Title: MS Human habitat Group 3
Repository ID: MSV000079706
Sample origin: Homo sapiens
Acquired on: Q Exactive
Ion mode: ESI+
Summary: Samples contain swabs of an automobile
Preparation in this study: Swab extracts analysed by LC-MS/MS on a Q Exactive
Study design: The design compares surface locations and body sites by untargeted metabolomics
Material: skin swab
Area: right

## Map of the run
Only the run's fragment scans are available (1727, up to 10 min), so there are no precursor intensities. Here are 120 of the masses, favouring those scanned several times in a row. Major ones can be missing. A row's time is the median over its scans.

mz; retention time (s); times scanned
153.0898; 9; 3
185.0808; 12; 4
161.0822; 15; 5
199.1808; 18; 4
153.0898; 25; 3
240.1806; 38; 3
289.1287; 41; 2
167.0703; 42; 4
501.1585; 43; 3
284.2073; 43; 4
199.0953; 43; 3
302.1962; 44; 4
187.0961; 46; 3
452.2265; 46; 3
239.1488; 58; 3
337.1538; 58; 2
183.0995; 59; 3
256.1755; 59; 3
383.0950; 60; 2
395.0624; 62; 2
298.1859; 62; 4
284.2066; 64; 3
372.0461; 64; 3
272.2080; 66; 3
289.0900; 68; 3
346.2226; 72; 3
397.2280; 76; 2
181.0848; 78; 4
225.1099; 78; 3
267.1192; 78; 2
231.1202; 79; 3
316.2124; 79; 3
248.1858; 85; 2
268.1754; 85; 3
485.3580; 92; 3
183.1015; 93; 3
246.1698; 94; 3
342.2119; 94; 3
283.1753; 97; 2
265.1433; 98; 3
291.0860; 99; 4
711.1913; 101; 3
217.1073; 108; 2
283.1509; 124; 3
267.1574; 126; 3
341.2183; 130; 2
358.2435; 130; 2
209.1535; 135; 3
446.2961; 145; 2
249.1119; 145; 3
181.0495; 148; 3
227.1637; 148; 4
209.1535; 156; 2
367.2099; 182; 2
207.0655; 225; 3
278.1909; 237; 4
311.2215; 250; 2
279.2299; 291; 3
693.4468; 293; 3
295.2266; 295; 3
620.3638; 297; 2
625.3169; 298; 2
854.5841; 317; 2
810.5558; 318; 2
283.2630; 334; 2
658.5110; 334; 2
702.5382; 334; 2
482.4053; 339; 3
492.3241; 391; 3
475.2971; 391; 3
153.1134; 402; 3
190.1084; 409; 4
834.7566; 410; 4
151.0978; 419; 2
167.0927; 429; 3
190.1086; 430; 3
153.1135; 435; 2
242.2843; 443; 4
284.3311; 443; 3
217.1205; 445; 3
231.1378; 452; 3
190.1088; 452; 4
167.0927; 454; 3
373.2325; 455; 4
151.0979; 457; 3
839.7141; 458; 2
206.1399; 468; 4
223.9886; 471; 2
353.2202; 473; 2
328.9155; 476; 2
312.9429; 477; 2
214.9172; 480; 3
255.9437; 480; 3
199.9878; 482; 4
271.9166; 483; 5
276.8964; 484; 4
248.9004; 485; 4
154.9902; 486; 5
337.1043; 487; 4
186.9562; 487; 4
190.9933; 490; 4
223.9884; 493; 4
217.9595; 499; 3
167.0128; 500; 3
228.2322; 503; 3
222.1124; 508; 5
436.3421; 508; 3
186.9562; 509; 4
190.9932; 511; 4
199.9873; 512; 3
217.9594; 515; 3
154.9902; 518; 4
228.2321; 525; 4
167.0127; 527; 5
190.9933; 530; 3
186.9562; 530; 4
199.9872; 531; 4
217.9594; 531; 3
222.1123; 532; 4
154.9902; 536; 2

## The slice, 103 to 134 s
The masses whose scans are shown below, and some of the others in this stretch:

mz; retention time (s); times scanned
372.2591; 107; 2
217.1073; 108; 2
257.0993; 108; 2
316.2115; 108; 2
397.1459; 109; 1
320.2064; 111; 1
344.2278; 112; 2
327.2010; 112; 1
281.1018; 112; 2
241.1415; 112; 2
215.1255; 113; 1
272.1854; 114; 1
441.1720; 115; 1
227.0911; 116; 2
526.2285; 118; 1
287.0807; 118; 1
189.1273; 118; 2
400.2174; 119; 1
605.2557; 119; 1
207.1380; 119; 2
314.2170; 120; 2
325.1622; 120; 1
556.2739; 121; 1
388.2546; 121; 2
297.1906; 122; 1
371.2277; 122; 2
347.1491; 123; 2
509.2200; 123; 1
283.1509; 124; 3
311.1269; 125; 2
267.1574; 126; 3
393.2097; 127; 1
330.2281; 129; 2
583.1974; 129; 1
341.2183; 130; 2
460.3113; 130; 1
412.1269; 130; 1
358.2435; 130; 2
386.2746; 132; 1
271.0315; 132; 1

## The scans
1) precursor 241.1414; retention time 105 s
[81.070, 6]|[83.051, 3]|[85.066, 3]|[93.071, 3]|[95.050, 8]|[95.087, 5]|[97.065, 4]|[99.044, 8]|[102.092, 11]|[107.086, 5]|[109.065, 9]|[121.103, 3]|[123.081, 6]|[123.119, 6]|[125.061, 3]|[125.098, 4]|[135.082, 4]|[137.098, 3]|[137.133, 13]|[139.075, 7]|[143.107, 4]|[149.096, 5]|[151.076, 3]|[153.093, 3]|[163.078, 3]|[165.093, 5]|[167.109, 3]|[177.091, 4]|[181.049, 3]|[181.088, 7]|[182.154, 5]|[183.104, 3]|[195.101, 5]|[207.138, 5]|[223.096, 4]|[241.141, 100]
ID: Tentative composition C11H22NaO4+. Another ion of the same compound would help confirm this.

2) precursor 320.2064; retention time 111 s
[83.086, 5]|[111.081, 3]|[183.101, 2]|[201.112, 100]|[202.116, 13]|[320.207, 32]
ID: Tentative formulas, best first: C15H30NO6+ 0.60. Under C15H30NO6+: peaks explained: 201.112 C10H17O4+, 83.086 C6H11+.

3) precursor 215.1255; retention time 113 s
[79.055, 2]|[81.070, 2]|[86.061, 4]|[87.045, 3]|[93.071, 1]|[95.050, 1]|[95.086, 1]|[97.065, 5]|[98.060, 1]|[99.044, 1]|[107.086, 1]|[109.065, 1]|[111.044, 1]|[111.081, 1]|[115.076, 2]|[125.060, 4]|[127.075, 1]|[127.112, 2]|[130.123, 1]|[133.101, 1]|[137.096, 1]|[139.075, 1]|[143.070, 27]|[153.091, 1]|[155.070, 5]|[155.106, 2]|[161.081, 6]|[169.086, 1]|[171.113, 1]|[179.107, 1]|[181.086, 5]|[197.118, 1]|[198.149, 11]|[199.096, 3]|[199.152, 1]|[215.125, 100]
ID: No annotation.

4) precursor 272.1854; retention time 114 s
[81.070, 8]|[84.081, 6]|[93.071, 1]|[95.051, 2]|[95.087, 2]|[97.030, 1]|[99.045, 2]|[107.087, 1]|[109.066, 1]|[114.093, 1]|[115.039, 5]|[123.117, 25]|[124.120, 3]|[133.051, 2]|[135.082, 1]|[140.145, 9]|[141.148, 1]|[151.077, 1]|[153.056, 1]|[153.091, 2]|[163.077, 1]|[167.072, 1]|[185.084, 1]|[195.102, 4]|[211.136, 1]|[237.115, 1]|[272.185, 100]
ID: Tentative composition C14H26NO4+. A better scan would help confirm this. Confidence 0.79.
Peak formulas, by exact mass:
- 81.070 C6H9+
- 84.081 C5H10N+
- 115.039 C5H7O3+
- 123.117 C9H15+
- 153.091 C9H13O2+
- 195.102 C11H15O3+
- 272.185 C14H26NO4+ precursor

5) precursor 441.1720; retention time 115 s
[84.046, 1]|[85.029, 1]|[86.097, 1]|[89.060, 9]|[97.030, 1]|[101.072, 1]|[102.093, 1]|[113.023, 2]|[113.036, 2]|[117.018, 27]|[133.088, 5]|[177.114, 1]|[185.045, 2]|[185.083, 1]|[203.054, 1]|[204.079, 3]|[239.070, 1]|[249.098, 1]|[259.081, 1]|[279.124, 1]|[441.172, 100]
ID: Tentative composition C19H30NaO10+. Confidence 0.51.
Peak formulas, by exact mass:
- 89.060 C4H9O2+
- 113.023 C5H5O3+
- 117.018 C4H5O4+
- 185.045 C8H9O5+
- 441.172 C19H30NaO10+ precursor
Chance of each structure for C19H30O10 [M+Na]+:
- COc1cc(CCCO)ccc1OC(CO)COC1OC(CO)C(O)C(O)C1O 0.07
- CCC(O)c1ccc(OC(CO)COC2OC(CO)C(O)C(O)C2O)c(OC)c1 0.04
- other 0.89

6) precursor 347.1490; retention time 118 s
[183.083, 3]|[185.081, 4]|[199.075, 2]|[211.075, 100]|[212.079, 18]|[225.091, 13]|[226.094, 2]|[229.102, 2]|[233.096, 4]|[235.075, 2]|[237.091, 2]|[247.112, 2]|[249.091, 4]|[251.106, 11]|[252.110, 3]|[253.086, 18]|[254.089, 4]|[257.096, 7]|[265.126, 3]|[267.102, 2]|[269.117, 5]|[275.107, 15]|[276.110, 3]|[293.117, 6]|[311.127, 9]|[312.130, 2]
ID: Tentatively Oc1ccc2cc1-c1cc(ccc1O)CC(O)C(O)CC(O)C(O)C2 or a related isomer (C19H22O6, [M+H]+). Confidence 0.51.
Peak formulas, by exact mass:
- 185.081 C9H13O4+
- 211.075 C14H11O2+
- 225.091 C15H13O2+
- 251.106 C17H15O2+
- 253.086 C16H13O3+
- 257.096 C19H13O+
- 269.117 C17H17O3+ (C2H6O3 lost)
- 275.107 C19H15O2+
- 293.117 C19H17O3+ (3 H2O lost)
- 311.127 C19H19O4+ (2 H2O lost)
Chance of each structure for C19H22O6 [M+H]+:
- Oc1ccc2cc1-c1cc(ccc1O)CC(O)C(O)CC(O)C(O)C2 0.35
- Oc1ccc2cc1-c1cc(ccc1O)CC(O)C(O)C(O)CC(O)C2 0.11
- other 0.54

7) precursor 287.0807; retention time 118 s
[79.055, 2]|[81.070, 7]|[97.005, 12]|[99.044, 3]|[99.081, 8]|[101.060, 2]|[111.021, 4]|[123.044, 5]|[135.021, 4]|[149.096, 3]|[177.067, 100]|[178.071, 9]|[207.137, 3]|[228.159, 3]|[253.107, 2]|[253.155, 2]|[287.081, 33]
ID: Tentatively CCC1(COP(C)(=O)OC)COP(C)(=O)OC1 or a related isomer (C9H20O6P2, [M+H]+). Confidence 0.51.
Peak formulas, by exact mass:
- 81.070 C6H9+
- 97.005 CH6O3P+
- 99.081 C6H11O+
- 111.021 C2H8O3P+
- 123.044 C7H7O2+
- 135.021 C4H8O3P+
- 177.067 C7H14O3P+
- 287.081 C9H21O6P2+ precursor
Chance of each structure for C9H20O6P2 [M+H]+:
- CCC1(COP(C)(=O)OC)COP(C)(=O)OC1 0.38
- COP1(=O)OC(C)(P(=O)(OC)OC)CC1(C)C 0.06
- other 0.56

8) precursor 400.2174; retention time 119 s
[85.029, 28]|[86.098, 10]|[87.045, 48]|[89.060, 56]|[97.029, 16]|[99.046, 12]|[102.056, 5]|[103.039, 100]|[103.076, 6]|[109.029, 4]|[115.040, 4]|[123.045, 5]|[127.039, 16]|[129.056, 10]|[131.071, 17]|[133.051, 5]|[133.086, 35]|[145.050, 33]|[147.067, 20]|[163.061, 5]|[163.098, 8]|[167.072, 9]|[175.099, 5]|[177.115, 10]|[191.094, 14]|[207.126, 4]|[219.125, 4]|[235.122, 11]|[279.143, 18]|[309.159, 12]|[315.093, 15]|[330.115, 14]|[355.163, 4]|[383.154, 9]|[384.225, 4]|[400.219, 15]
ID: Tentative formulas, best first: C16H34NO10+ 0.59. Under C16H34NO10+: assigned ions: 279.143 C12H23O7+, 163.061 C6H11O5+, 145.050 C6H9O4+, 133.051 C5H9O4+, 131.071 C6H11O3+, 127.039 C6H7O3+, 123.045 C7H7O2+, 109.029 C6H5O2+, 103.076 C5H11O2+, 103.039 C4H7O3+, 97.029 C5H5O2+, 89.060 C4H9O2+, 87.045 C4H7O2+, 85.029 C4H5O2+.

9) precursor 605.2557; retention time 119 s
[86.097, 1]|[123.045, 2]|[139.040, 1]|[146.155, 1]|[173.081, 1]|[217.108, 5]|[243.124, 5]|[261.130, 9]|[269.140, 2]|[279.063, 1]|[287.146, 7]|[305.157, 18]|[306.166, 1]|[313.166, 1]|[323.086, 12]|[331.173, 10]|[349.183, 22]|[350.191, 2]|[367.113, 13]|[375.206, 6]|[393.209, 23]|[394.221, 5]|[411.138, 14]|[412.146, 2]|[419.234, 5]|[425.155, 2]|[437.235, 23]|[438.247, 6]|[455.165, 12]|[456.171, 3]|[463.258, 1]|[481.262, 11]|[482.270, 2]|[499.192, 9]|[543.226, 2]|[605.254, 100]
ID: Fragments with one fitting formula: 123.045 C7H7O2+, 86.097 C5H12N+.

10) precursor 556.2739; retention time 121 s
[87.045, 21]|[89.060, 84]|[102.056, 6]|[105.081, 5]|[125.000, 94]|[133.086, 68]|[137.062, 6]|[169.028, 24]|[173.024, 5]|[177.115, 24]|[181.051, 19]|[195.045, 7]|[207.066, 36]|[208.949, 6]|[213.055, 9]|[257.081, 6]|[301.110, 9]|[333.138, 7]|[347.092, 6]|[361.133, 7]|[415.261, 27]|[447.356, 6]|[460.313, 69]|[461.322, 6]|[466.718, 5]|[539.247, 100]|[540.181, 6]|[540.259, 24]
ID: Ion formula C20H47NO14P+; adduct and structure open. Confidence 0.92. Likely class: Organic phosphoric acids and derivatives.
Peak formulas, by exact mass:
- 89.060 C4H9O2+
- 125.000 C2H6O4P+
- 177.115 C11H15NO+•
- 195.045 C13H7O2+
- 207.066 C11H11O4+
- 208.949 C4H2O8P+
- 213.055 C13H9O3+
- 257.081 C15H13O4+
- 333.138 C11H25O11+
- 539.247 C20H44O14P+ (NH3 lost)

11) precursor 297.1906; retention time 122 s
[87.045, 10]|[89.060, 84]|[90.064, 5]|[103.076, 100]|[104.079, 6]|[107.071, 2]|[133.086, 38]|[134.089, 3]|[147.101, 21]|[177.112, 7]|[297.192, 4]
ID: Ion formula C13H29O7+; adduct and structure open. Confidence 1.00. Likely class: Organooxygen compounds.
Peak formulas, by exact mass:
- 87.045 C4H7O2+
- 89.060 C4H9O2+
- 103.076 C5H11O2+
- 147.101 C7H15O3+
- 177.112 C8H17O4+
- 297.192 C13H29O7+ precursor

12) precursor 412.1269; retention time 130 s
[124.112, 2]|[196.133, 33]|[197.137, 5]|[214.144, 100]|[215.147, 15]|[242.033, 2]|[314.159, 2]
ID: Tentative formulas, best first: C15H26NO10S+ 0.38.

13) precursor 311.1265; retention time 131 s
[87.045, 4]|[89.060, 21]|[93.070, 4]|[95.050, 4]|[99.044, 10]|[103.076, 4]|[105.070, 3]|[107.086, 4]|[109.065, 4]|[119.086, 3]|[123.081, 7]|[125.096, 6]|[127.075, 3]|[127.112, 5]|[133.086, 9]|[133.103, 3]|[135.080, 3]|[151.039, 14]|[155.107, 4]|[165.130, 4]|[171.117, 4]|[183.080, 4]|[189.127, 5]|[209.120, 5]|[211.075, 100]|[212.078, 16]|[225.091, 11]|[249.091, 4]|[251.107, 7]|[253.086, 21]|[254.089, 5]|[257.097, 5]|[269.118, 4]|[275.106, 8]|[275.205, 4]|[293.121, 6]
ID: Fragments with one fitting formula: 99.044 C5H7O2+, 89.060 C4H9O2+. Tentative formulas, best first: C19H19O4+ 0.29; C11H23N2O6S+ 0.10.

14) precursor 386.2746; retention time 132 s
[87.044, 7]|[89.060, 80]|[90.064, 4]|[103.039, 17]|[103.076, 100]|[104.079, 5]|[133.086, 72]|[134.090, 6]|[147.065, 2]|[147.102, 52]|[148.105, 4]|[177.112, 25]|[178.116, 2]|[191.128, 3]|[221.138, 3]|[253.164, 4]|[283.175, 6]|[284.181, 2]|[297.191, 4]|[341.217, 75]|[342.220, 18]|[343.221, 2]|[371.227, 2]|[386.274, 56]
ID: Tentative composition C17H40NO8+. Confidence 0.59.
Peak formulas, by exact mass:
- 87.044 C4H7O2+
- 89.060 C4H9O2+
- 103.039 C4H7O3+
- 103.076 C5H11O2+
- 147.102 C7H15O3+
- 177.112 C8H17O4+
- 283.175 C12H27O7+
- 297.191 C13H29O7+ (C4H11NO lost)
- 341.217 C15H33O8+ (C2H7N lost)
- 386.274 C17H40NO8+ precursor

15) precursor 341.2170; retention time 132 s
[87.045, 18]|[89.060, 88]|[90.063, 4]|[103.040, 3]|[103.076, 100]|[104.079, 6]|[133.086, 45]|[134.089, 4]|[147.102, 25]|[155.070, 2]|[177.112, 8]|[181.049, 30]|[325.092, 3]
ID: Tentatively COCCOCCOCCOCCOCCOCCOCCO (C15H32O8, [M+H]+). Confidence 0.69. Likely class: Organooxygen compounds.
Peak formulas, by exact mass:
- 87.045 C4H7O2+
- 89.060 C4H9O2+
- 103.076 C5H11O2+
- 147.102 C7H15O3+
- 177.112 C8H17O4+
Chance of each structure for C15H32O8 [M+H]+:
- COCCOCCOCCOCCOCCOCCOCCO 0.69
- other 0.31

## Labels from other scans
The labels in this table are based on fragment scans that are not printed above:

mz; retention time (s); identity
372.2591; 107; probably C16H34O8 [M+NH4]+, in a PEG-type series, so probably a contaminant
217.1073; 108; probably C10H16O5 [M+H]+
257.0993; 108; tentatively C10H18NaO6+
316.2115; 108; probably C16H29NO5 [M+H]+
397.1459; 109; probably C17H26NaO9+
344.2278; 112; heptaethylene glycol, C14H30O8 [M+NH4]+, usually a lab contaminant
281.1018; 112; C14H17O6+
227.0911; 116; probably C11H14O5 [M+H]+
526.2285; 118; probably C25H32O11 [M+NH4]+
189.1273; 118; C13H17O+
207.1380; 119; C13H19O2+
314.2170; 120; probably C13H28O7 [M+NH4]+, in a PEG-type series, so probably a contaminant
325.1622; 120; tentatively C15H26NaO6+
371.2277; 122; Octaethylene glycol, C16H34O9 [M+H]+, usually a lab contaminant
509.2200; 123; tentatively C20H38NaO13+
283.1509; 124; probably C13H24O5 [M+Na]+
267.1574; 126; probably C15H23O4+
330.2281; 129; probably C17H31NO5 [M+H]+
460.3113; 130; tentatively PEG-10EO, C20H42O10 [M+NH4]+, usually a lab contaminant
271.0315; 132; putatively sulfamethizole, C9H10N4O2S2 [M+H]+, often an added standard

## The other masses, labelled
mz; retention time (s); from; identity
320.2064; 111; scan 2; unlabelled
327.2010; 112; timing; probably [M+H]+ of the molecule that gives 344.2278 (heptaethylene glycol), usually a lab contaminant
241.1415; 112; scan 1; tentatively C11H22NaO4+
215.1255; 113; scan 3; unlabelled
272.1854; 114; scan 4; tentatively C14H26NO4+
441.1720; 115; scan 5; tentatively C19H30NaO10+
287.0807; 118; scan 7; tentatively CCC1(COP(C)(=O)OC)COP(C)(=O)OC1 or an isomer, C9H20O6P2 [M+H]+, usually a lab contaminant
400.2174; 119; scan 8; unlabelled
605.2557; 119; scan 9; unlabelled
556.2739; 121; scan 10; C20H47NO14P+
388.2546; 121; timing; probably [M+NH4]+ of the molecule that gives 371.2277 (Octaethylene glycol), usually a lab contaminant
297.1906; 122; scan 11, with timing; probably [M+H]+ of the molecule that gives 314.2170 (C13H28O7), in a PEG-type series, so probably a contaminant
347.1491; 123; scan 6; tentatively Oc1ccc2cc1-c1cc(ccc1O)CC(O)C(O)CC(O)C(O)C2 or an isomer, C19H22O6 [M+H]+
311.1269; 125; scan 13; unlabelled
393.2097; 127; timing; probably [M+Na]+ of the molecule that gives 371.2277 (Octaethylene glycol), usually a lab contaminant
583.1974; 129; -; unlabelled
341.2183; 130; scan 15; tentatively COCCOCCOCCOCCOCCOCCOCCO, C15H32O8 [M+H]+, usually a lab contaminant
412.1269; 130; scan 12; unlabelled
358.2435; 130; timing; probably [M+NH4]+ of the molecule that gives 341.2183 (tentatively COCCOCCOCCOCCOCCOCCOCCO), usually a lab contaminant
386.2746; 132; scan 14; tentatively C17H40NO8+, in a PEG-type series, so probably a contaminant

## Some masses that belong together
- At 112 s, 2 masses probably come from one molecule, heptaethylene glycol (C14H30O8), usually a lab contaminant: 344.2278 [M+NH4]+ and 327.2010 [M+H]+.
- At 120 s, 2 masses probably come from one molecule, C13H28O7, in a PEG-type series, so probably a contaminant: 314.2170 [M+NH4]+ and 297.1906 [M+H]+.
- At 122 s, 3 masses probably come from one molecule, Octaethylene glycol (C16H34O9), usually a lab contaminant: 371.2277 [M+H]+, 393.2097 [M+Na]+ and 388.2546 [M+NH4]+.
- At 130 s, 2 masses probably come from one molecule, tentatively COCCOCCOCCOCCOCCOCCOCCO (C15H32O8), usually a lab contaminant: 341.2183 [M+H]+ and 358.2435 [M+NH4]+.